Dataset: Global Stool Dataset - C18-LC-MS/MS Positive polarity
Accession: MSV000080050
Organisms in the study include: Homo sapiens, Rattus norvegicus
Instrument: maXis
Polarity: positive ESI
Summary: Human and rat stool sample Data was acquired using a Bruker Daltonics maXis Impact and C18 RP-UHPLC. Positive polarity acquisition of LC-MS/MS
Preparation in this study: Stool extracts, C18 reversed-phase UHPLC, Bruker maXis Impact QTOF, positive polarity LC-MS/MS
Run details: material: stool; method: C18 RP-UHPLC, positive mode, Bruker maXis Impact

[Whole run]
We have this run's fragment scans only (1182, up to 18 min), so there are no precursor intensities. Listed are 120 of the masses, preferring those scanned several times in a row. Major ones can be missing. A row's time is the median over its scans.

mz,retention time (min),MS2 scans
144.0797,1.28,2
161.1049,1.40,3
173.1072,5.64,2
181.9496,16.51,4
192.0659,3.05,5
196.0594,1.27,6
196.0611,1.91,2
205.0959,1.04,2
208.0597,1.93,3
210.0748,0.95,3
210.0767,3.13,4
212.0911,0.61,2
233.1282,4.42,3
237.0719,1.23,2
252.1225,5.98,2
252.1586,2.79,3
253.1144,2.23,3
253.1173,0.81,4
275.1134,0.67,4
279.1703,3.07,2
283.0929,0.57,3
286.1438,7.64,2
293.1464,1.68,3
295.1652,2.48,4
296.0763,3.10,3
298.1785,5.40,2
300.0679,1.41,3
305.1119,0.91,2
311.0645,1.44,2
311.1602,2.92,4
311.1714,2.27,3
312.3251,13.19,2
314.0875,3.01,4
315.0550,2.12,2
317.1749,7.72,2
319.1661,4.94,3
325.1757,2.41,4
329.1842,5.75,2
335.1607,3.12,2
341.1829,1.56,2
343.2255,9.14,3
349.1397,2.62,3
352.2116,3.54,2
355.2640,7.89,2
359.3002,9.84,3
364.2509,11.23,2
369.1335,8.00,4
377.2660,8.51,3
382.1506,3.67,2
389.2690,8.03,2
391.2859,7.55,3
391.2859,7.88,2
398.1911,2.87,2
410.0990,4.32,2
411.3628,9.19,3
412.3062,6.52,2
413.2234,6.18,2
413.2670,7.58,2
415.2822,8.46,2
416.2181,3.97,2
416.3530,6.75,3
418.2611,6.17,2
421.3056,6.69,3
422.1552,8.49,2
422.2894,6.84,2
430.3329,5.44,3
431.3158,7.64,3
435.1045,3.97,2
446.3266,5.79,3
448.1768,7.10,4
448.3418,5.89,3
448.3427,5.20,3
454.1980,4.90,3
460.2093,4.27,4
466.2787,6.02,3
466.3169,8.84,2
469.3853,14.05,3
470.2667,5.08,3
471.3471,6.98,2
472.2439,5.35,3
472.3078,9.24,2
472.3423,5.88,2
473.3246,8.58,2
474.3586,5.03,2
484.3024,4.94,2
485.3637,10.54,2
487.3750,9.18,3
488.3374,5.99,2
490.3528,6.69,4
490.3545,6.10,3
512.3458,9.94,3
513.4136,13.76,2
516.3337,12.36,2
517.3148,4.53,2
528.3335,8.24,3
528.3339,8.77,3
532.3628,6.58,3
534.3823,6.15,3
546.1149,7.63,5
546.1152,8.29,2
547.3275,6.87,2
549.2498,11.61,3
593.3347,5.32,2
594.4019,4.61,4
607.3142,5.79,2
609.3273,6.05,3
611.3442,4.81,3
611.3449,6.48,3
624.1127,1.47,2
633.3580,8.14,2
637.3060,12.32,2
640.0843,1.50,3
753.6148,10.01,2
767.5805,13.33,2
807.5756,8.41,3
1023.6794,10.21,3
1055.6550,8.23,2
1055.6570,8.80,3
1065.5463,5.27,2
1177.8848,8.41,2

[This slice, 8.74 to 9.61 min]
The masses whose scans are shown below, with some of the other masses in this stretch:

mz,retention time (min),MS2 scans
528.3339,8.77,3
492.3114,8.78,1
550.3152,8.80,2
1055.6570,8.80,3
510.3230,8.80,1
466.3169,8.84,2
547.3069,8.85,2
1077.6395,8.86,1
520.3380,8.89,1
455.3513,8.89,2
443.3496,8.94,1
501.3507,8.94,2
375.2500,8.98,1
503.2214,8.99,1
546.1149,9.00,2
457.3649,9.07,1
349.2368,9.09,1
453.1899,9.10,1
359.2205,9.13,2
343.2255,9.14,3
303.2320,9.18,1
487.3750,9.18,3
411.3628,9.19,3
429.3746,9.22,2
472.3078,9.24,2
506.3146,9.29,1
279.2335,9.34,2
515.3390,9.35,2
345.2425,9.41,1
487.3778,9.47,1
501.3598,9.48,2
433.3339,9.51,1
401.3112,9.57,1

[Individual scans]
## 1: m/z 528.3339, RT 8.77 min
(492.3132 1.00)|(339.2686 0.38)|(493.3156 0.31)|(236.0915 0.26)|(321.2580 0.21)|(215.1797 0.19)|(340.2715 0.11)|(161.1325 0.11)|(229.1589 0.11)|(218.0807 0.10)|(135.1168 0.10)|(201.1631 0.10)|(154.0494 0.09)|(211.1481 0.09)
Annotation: Likely formula C31H45NO6 ([M+H]+, ion C31H46NO6+). Likely class: Steroids and steroid derivatives.
Chance of each structure for C31H45NO6 [M+H]+:
CC(CCC(=O)Nc1ccc(O)c(C(=O)O)c1)C1CCC2C3CCC4CC(O)CCC4(C)C3CC(O)C12C (in silico): 18%
CC(CCC(=O)Nc1ccc(O)c(C(=O)O)c1)C1CCC2C3C(O)CC4CC(O)CCC4(C)C3CCC12C: 6%
not listed: 76%
Annotated peaks:
m/z 135.1168 C10H15+
m/z 154.0494 C7H8NO3+
m/z 161.1325 C12H17+
m/z 201.1631 C15H21+
m/z 211.1481 C16H19+
m/z 215.1797 C16H23+
m/z 218.0807 C12H12NO3+
m/z 229.1589 C16H21O+
m/z 236.0915 C12H14NO4+
m/z 321.2580 C24H33+
m/z 339.2686 C24H35O+
m/z 492.3132 C31H42NO4+ loss of 2 H2O

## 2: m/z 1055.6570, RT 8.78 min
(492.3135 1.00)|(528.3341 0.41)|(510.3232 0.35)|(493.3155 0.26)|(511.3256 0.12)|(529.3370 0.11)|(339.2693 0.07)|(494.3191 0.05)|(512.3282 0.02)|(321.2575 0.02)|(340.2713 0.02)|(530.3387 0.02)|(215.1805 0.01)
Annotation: Appears at about the same time as scan 1, and together they fit one molecule, C31H45NO6, as [M+H]+ there and [2M+H]+ here. That would make the ion C62H91N2O12+.
Annotated peaks:
m/z 339.2693 C24H35O+

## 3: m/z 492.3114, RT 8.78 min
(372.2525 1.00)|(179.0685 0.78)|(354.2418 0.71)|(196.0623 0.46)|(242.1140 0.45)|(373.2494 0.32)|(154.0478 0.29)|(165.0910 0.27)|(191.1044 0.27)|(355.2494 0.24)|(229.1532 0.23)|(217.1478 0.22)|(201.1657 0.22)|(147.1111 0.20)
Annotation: Unassigned.

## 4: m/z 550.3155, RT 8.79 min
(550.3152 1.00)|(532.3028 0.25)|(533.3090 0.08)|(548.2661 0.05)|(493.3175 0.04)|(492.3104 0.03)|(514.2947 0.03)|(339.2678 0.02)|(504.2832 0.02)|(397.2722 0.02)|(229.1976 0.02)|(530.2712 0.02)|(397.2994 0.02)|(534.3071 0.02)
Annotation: Appears at about the same time as scan 1, and the two masses fit one molecule, C31H45NO6, as [M+H]+ there and [M+Na]+ here. The ion is then C31H45NNaO6+.
Chance of each structure for C31H45NO6 [M+Na]+:
CC(CCC(=O)Nc1ccc(O)c(C(=O)O)c1)C1CCC2C3CCC4CC(O)CCC4(C)C3CC(O)C12C (in silico): 12%
CC(CCC(=O)Nc1ccc(O)c(C(=O)O)c1)C1CCC2C3C(O)CC4CC(O)CCC4(C)C3CCC12C: 4%
not listed: 84%
Annotated peaks:
m/z 532.3028 C31H43NNaO5+ loss of H2O
m/z 550.3152 C31H45NNaO6+ (precursor)

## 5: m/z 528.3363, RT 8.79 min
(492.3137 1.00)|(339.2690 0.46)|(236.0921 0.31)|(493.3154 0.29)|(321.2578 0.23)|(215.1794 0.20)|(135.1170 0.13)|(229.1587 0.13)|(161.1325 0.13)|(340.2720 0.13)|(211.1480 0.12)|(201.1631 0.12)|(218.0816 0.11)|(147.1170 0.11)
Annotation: The ion is C31H46NO6+.
Annotated peaks:
m/z 135.1170 C10H15+
m/z 147.1170 C11H15+
m/z 161.1325 C12H17+
m/z 201.1631 C15H21+
m/z 211.1480 C16H19+
m/z 215.1794 C16H23+
m/z 218.0816 C12H12NO3+
m/z 229.1587 C16H21O+
m/z 236.0921 C12H14NO4+
m/z 321.2578 C24H33+
m/z 339.2690 C24H35O+
m/z 492.3137 C31H42NO4+ loss of 2 H2O

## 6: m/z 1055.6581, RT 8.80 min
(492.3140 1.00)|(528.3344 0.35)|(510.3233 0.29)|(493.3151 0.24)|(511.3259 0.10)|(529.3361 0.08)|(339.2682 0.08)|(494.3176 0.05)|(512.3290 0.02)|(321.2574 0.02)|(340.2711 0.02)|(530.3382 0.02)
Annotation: Comes out with scan 1, and the two masses fit one molecule, C31H45NO6, as [M+H]+ there and [2M+H]+ here. So this ion is probably C62H91N2O12+.
Chance of each structure for C31H45NO6 [2M+H]+:
CC(CCC(=O)Nc1ccc(O)c(C(=O)O)c1)C1CCC2C3CCC4CC(O)CCC4(C)C3CC(O)C12C (in silico): 18%
CC(CCC(=O)Nc1ccc(O)c(C(=O)O)c1)C1CCC2C3C(O)CC4CC(O)CCC4(C)C3CCC12C: 6%
not listed: 76%
Annotated peaks:
m/z 339.2682 C24H35O+
m/z 492.3140 C24H46NO9+

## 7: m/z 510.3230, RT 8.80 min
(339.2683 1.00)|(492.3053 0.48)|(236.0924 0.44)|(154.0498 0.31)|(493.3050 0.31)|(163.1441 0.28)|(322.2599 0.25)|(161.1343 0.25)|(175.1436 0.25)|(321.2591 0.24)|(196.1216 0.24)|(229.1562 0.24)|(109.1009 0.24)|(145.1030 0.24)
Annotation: Ion formula probably C31H44NO5+. This scan alone may not settle the call.

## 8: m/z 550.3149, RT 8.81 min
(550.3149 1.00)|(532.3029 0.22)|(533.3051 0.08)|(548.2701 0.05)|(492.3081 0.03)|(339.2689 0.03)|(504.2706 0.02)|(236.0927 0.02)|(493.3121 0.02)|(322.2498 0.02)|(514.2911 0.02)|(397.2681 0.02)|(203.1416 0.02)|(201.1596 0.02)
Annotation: Comes out with scan 1, and together they fit one molecule, C31H45NO6, as [M+H]+ there and [M+Na]+ here. So this ion is probably C31H45NNaO6+.
Annotated peaks:
m/z 236.0927 C12H14NO4+
m/z 339.2689 C24H35O+
m/z 397.2681 C24H38NaO3+
m/z 504.2706 C29H39NNaO5+ loss of C2H6O
m/z 532.3029 C31H43NNaO5+ loss of H2O
m/z 550.3149 C31H45NNaO6+ (precursor)

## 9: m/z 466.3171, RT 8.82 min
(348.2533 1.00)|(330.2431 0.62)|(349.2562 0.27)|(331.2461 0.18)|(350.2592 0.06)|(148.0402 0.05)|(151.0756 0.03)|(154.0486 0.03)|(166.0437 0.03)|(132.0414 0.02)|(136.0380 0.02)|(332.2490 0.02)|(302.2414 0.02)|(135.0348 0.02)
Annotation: Likely formula C26H43NO6 ([M+H]+, ion C26H44NO6+).
Annotated peaks:
m/z 148.0402 C8H6NO2+
m/z 330.2431 C21H32NO2+
m/z 348.2533 C21H34NO3+

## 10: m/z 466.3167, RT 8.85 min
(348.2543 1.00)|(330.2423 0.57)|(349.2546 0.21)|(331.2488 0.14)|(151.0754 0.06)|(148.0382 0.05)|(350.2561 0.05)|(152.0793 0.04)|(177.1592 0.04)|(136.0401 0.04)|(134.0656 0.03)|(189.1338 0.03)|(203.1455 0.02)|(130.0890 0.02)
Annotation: Likely formula C26H43NO6 ([M+H]+, ion C26H44NO6+).
Annotated peaks:
m/z 148.0382 C8H6NO2+
m/z 151.0754 C9H11O2+
m/z 330.2423 C21H32NO2+
m/z 331.2488 C18H35O5+
m/z 348.2543 C21H34NO3+
m/z 349.2546 C25H33O+

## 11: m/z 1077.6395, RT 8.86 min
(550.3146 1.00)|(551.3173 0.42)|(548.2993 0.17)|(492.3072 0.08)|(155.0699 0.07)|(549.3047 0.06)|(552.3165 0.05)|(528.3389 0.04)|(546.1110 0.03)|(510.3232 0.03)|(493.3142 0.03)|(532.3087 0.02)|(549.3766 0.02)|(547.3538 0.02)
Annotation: Ion formula probably C62H90N2NaO12+. Some main peaks are unassigned, so the spectrum may be mixed.

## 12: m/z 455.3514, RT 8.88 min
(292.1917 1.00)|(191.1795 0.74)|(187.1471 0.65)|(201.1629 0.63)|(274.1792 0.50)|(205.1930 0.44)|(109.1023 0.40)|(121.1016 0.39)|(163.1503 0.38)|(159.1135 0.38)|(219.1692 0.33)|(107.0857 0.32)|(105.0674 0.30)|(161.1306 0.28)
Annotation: Likely formula C30H46O3 ([M+H]+, ion C30H47O3+). Some main peaks are unassigned, so the spectrum may be mixed.

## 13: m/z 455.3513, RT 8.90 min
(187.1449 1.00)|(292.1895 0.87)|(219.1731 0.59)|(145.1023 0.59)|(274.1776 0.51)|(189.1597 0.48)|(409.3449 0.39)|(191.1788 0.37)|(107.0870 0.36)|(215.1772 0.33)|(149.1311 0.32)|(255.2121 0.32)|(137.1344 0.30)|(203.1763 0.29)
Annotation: The ion is C30H47O3+. Some main peaks are unassigned, so the spectrum may be mixed.

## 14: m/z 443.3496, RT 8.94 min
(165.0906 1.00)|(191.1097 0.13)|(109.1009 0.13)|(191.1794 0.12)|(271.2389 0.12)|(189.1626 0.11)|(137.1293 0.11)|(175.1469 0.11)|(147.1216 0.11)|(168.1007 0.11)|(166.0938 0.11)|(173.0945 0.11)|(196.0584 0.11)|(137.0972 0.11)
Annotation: Ion formula probably C29H47O3+. This scan alone may not settle the call.
Chance of each structure for C29H48O4 [M+H-H2O]+:
13'-carboxy-alpha-tocopherol, Cc1c(C)c2c(c(C)c1O)CCC(C)(CCCC(C)CCCC(C)CCCC(C)C(=O)O)O2: 16%
not listed: 84%
Annotated peaks:
m/z 109.1009 C8H13+
m/z 165.0906 C10H13O2+
m/z 173.0945 C12H13O+
m/z 175.1469 C13H19+
m/z 189.1626 C14H21+
m/z 191.1794 C14H23+

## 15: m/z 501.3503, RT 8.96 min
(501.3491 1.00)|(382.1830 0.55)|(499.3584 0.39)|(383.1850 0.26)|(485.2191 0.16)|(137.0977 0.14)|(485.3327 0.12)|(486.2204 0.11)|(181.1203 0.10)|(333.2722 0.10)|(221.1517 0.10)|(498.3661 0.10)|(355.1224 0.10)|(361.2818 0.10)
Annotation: Unknown.

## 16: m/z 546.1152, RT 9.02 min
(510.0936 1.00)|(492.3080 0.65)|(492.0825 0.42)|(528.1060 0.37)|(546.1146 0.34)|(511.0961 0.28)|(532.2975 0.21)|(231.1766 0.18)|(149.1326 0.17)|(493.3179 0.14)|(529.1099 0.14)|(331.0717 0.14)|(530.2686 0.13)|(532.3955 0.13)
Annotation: Ion formula probably C27H20N3O10+. This scan alone may not settle the call.

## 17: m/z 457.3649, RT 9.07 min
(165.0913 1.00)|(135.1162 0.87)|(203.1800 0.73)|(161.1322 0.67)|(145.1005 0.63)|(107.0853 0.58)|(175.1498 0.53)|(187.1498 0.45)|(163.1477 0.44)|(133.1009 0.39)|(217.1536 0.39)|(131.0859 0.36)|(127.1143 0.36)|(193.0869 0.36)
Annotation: Ion formula probably C30H49O3+.
Annotated peaks:
m/z 107.0853 C8H11+
m/z 131.0859 C10H11+
m/z 133.1009 C10H13+
m/z 135.1162 C10H15+
m/z 145.1005 C11H13+
m/z 161.1322 C12H17+
m/z 163.1477 C12H19+
m/z 165.0913 C10H13O2+
m/z 193.0869 C11H13O3+
m/z 203.1800 C15H23+

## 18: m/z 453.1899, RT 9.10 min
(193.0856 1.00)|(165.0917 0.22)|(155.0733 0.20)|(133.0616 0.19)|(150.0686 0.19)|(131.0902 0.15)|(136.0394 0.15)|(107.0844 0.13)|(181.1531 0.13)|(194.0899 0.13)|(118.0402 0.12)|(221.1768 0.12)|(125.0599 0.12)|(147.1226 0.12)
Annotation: Tentatively C=CCc1cc(OC)c(OC(C)C(OC(C)=O)c2ccc(OC)c(OC)c2)c(OC)c1 or a related isomer (C24H30O7, [M+Na]+).
Chance of each structure for C24H30O7 [M+Na]+:
C=CCc1cc(OC)c(OC(C)C(OC(C)=O)c2ccc(OC)c(OC)c2)c(OC)c1: 43%
C=CCc1ccc(OC)c(OC(C)C(OC(C)=O)c2ccc(OC)c(OC)c2)c1OC: 7%
not listed: 50%
Annotated peaks:
m/z 107.0844 C8H11+
m/z 125.0599 C7H9O2+
m/z 133.0616 C7H10NaO+
m/z 165.0917 C10H13O2+
m/z 193.0856 C11H13O3+

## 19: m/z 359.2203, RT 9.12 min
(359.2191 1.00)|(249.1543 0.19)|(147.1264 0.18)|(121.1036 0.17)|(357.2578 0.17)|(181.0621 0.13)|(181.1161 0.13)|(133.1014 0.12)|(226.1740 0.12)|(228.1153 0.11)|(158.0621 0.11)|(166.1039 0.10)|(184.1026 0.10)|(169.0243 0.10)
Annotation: Ion formula probably C20H32NaO4+. This scan alone may not settle the call. Some main peaks are unassigned, so the spectrum may be mixed.

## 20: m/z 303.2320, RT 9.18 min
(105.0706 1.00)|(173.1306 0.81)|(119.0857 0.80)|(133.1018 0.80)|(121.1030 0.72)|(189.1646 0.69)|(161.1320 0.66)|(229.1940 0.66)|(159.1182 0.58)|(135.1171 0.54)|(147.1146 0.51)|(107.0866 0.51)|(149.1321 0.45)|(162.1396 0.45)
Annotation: Candidate ion formulas, none certain: C20H31O2+, score 0.84. Under C20H31O2+: fragment formulas: 229.1940 C17H25+, 189.1646 C14H21+, 173.1306 C13H17+, 161.1320 C12H17+, 149.1321 C11H17+, 135.1171 C10H15+, 133.1018 C10H13+, 119.0857 C9H11+, 107.0866 C8H11+, 105.0706 C8H9+.

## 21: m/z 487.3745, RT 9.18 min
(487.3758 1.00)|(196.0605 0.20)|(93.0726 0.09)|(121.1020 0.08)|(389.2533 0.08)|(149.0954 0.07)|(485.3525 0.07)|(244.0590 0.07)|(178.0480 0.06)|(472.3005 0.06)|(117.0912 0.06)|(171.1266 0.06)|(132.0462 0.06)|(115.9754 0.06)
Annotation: Small ions: 121.1020 C9H13+.

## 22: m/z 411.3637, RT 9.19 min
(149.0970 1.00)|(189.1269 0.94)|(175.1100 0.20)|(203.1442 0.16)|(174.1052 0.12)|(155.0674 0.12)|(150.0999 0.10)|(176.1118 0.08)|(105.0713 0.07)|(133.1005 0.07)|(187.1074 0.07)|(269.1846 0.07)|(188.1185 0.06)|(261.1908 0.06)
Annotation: Ion formula probably C29H47O+. This scan alone may not settle the call.
Chance of each structure for C29H46O [M+H]+:
Stigmasta-4,6-dien-3-one, CCC(CCC(C)C1CCC2C3C=CC4=CC(=O)CCC4(C)C3CCC12C)C(C)C: 9%
CC(C)=CCCC(C)CCCC(C)=CCCC1(C)CCc2cc(C)c(C)c(C)c2O1: 7%
not listed: 84%
Annotated peaks:
m/z 133.1005 C10H13+
m/z 149.0970 C10H13O+
m/z 175.1100 C12H15O+
m/z 189.1269 C13H17O+
m/z 203.1442 C14H19O+

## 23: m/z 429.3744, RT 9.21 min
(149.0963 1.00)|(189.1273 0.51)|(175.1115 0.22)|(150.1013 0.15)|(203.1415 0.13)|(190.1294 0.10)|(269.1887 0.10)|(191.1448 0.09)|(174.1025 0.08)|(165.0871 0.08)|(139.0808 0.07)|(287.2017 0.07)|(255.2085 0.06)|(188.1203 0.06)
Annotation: Ion formula probably C29H49O2+.
Annotated peaks:
m/z 149.0963 C10H13O+
m/z 175.1115 C12H15O+
m/z 189.1273 C13H17O+
m/z 203.1415 C14H19O+
m/z 255.2085 C19H27+
m/z 287.2017 C19H27O2+

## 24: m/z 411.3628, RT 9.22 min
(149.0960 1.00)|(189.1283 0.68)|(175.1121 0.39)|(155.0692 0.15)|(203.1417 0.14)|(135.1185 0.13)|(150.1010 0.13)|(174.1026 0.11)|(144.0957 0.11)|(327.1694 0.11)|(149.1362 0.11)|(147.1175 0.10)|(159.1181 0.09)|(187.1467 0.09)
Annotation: Ion formula probably C29H47O+.
Chance of each structure for C29H46O [M+H]+:
Stigmasta-4,6-dien-3-one, CCC(CCC(C)C1CCC2C3C=CC4=CC(=O)CCC4(C)C3CCC12C)C(C)C: 14%
CCC1=CC2=CC(=O)CCC2(C)C2CCC3(C)C(C(C)CCCC(C)C)CCC3C12: 6%
C=C1C(=O)CC2CCC3(C)C4CCC5(C)C(C(C)CCCC(C)C)CCC5C4CC123: 5%
CC(C)=CCCC(C)CCCC(C)=CCCC1(C)CCc2cc(C)c(C)c(C)c2O1: 4%
not listed: 71%
Annotated peaks:
m/z 147.1175 C11H15+
m/z 149.0960 C10H13O+
m/z 175.1121 C12H15O+
m/z 187.1467 C14H19+
m/z 189.1283 C13H17O+
m/z 203.1417 C14H19O+

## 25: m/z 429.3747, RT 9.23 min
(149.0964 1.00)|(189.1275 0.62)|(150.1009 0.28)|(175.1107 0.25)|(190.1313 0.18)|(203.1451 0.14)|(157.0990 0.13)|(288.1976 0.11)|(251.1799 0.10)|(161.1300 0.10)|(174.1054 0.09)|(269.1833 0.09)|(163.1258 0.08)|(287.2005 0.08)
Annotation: Ion formula probably C29H49O2+. This scan alone may not settle the call.
Annotated peaks:
m/z 149.0964 C10H13O+
m/z 175.1107 C12H15O+
m/z 189.1275 C13H17O+
m/z 287.2005 C19H27O2+

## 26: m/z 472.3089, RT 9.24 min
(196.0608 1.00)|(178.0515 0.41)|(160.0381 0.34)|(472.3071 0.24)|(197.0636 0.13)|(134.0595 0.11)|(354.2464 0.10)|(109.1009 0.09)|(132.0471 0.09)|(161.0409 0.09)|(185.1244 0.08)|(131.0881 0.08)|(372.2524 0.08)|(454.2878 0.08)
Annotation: Candidate ion formulas, none certain: C25H46NO5S+, score 0.53. Under C25H46NO5S+: assigned product ions: 372.2524 C23H34NO3+, 354.2464 C20H36NO2S+, 196.0608 C9H10NO4+, 178.0515 C6H12NO3S+, 160.0381 C9H6NO2+, 134.0595 C8H8NO+, 132.0471 C5H10NOS+, 131.0881 C7H15S+, 109.1009 C8H13+.

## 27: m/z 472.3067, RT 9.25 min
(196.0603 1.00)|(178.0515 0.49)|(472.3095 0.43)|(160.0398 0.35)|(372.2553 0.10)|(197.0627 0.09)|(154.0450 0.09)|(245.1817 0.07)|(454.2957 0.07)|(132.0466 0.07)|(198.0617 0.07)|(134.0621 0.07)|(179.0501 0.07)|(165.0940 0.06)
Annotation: No confident match or formula.

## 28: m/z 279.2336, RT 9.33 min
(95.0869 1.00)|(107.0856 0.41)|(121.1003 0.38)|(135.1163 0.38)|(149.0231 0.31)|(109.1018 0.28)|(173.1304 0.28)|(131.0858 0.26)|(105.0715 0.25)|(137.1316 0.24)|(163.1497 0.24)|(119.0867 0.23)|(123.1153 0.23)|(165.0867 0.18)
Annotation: Ion formula probably C18H31O2+.

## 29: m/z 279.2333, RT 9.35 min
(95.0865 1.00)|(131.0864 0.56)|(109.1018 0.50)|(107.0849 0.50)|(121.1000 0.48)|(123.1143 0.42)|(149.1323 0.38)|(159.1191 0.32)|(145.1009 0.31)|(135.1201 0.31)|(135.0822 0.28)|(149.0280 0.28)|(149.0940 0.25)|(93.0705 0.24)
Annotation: Tentatively the lipid FA 18:3 (C18H30O2, [M+H]+). Some main peaks are unassigned, so the spectrum may be mixed.

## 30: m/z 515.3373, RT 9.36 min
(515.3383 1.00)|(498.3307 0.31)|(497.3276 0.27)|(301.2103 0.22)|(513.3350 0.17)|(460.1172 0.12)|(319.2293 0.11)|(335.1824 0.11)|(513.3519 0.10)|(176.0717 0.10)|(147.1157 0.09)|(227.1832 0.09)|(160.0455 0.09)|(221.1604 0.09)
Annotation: Precursor loses H2O to 497.3276.

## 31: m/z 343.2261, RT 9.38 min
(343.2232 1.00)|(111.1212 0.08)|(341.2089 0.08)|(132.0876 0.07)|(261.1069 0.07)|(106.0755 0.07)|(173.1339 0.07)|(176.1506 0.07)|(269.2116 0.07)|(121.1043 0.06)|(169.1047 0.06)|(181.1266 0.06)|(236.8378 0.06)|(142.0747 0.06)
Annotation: Ion formula probably C22H31O3+.

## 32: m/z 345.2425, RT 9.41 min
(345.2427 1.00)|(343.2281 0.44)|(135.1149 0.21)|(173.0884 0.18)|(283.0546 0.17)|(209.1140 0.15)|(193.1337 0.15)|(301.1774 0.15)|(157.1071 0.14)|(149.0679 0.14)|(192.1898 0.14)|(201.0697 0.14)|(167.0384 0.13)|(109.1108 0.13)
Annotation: Ion formula probably C22H33O3+. Some main peaks are unassigned, so the spectrum may be mixed.

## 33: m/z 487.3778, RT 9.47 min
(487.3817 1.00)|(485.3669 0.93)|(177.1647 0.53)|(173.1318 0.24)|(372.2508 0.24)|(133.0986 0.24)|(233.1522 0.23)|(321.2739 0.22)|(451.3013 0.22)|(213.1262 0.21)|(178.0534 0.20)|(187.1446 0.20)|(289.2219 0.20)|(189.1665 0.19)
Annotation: Unknown.

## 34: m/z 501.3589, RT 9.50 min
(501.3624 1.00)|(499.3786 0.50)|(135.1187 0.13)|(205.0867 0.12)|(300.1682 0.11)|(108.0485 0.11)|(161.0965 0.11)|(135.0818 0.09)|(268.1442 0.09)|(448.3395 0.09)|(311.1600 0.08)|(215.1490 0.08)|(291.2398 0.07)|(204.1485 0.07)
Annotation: Unknown.

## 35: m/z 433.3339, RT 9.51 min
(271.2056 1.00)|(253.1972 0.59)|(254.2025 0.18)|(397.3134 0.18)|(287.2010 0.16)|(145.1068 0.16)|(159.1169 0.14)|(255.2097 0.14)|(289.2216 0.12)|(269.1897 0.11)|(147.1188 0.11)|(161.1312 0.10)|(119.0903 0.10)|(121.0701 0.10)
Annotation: Ion formula probably C27H45O4+.

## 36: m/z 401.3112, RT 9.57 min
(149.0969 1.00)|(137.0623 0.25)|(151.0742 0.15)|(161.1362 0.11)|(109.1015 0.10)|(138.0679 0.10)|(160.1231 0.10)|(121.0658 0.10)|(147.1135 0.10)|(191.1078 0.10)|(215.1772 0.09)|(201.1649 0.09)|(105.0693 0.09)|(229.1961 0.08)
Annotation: Small ions: 149.0969 C10H13O+, 121.0658 C8H9O+, 109.1015 C8H13+, 105.0693 C8H9+.

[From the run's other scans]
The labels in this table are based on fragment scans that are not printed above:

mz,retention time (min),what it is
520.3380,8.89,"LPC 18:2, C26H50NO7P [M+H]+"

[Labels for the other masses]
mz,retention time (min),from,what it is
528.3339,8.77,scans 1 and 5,probably C31H45NO6 [M+H]+
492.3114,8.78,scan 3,unknown
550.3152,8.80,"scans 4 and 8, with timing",probably [M+Na]+ of the molecule that gives 528.3339 (C31H45NO6)
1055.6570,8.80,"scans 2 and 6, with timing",probably [2M+H]+ of the molecule that gives 528.3339 (C31H45NO6)
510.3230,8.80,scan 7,tentatively C31H44NO5+
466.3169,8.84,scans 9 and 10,probably C26H43NO6 [M+H]+
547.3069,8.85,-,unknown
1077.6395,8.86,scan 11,tentatively C62H90N2NaO12+ (the spectrum may be mixed)
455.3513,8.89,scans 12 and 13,probably C30H46O3 [M+H]+ (the spectrum may be mixed)
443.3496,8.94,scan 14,tentatively C29H47O3+
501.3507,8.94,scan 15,unknown
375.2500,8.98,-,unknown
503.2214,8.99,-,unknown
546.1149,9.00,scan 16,tentatively C27H20N3O10+
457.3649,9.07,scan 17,tentatively C30H49O3+
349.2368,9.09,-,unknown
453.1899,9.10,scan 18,"tentatively C=CCc1cc(OC)c(OC(C)C(OC(C)=O)c2ccc(OC)c(OC)c2)c(OC)c1 or an isomer, C24H30O7 [M+Na]+"
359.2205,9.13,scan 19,tentatively C20H32NaO4+ (the spectrum may be mixed)
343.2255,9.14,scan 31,tentatively C22H31O3+
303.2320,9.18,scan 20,unknown
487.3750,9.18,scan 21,unknown
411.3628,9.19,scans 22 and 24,tentatively C29H47O+
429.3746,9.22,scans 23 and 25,tentatively C29H49O2+
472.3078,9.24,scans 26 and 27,unknown
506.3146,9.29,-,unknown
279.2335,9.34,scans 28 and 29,"tentatively FA 18:3, C18H30O2 [M+H]+ (the spectrum may be mixed)"
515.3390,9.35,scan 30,unknown
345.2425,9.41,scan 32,tentatively C22H33O3+ (the spectrum may be mixed)
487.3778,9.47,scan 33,unknown
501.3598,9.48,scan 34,unknown
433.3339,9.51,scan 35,tentatively C27H45O4+
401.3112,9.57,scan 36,unknown

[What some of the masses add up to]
- At 8.77 min, 3 masses probably come from one molecule, C31H45NO6: 528.3339 [M+H]+, 550.3152 [M+Na]+ and 1055.6570 [2M+H]+.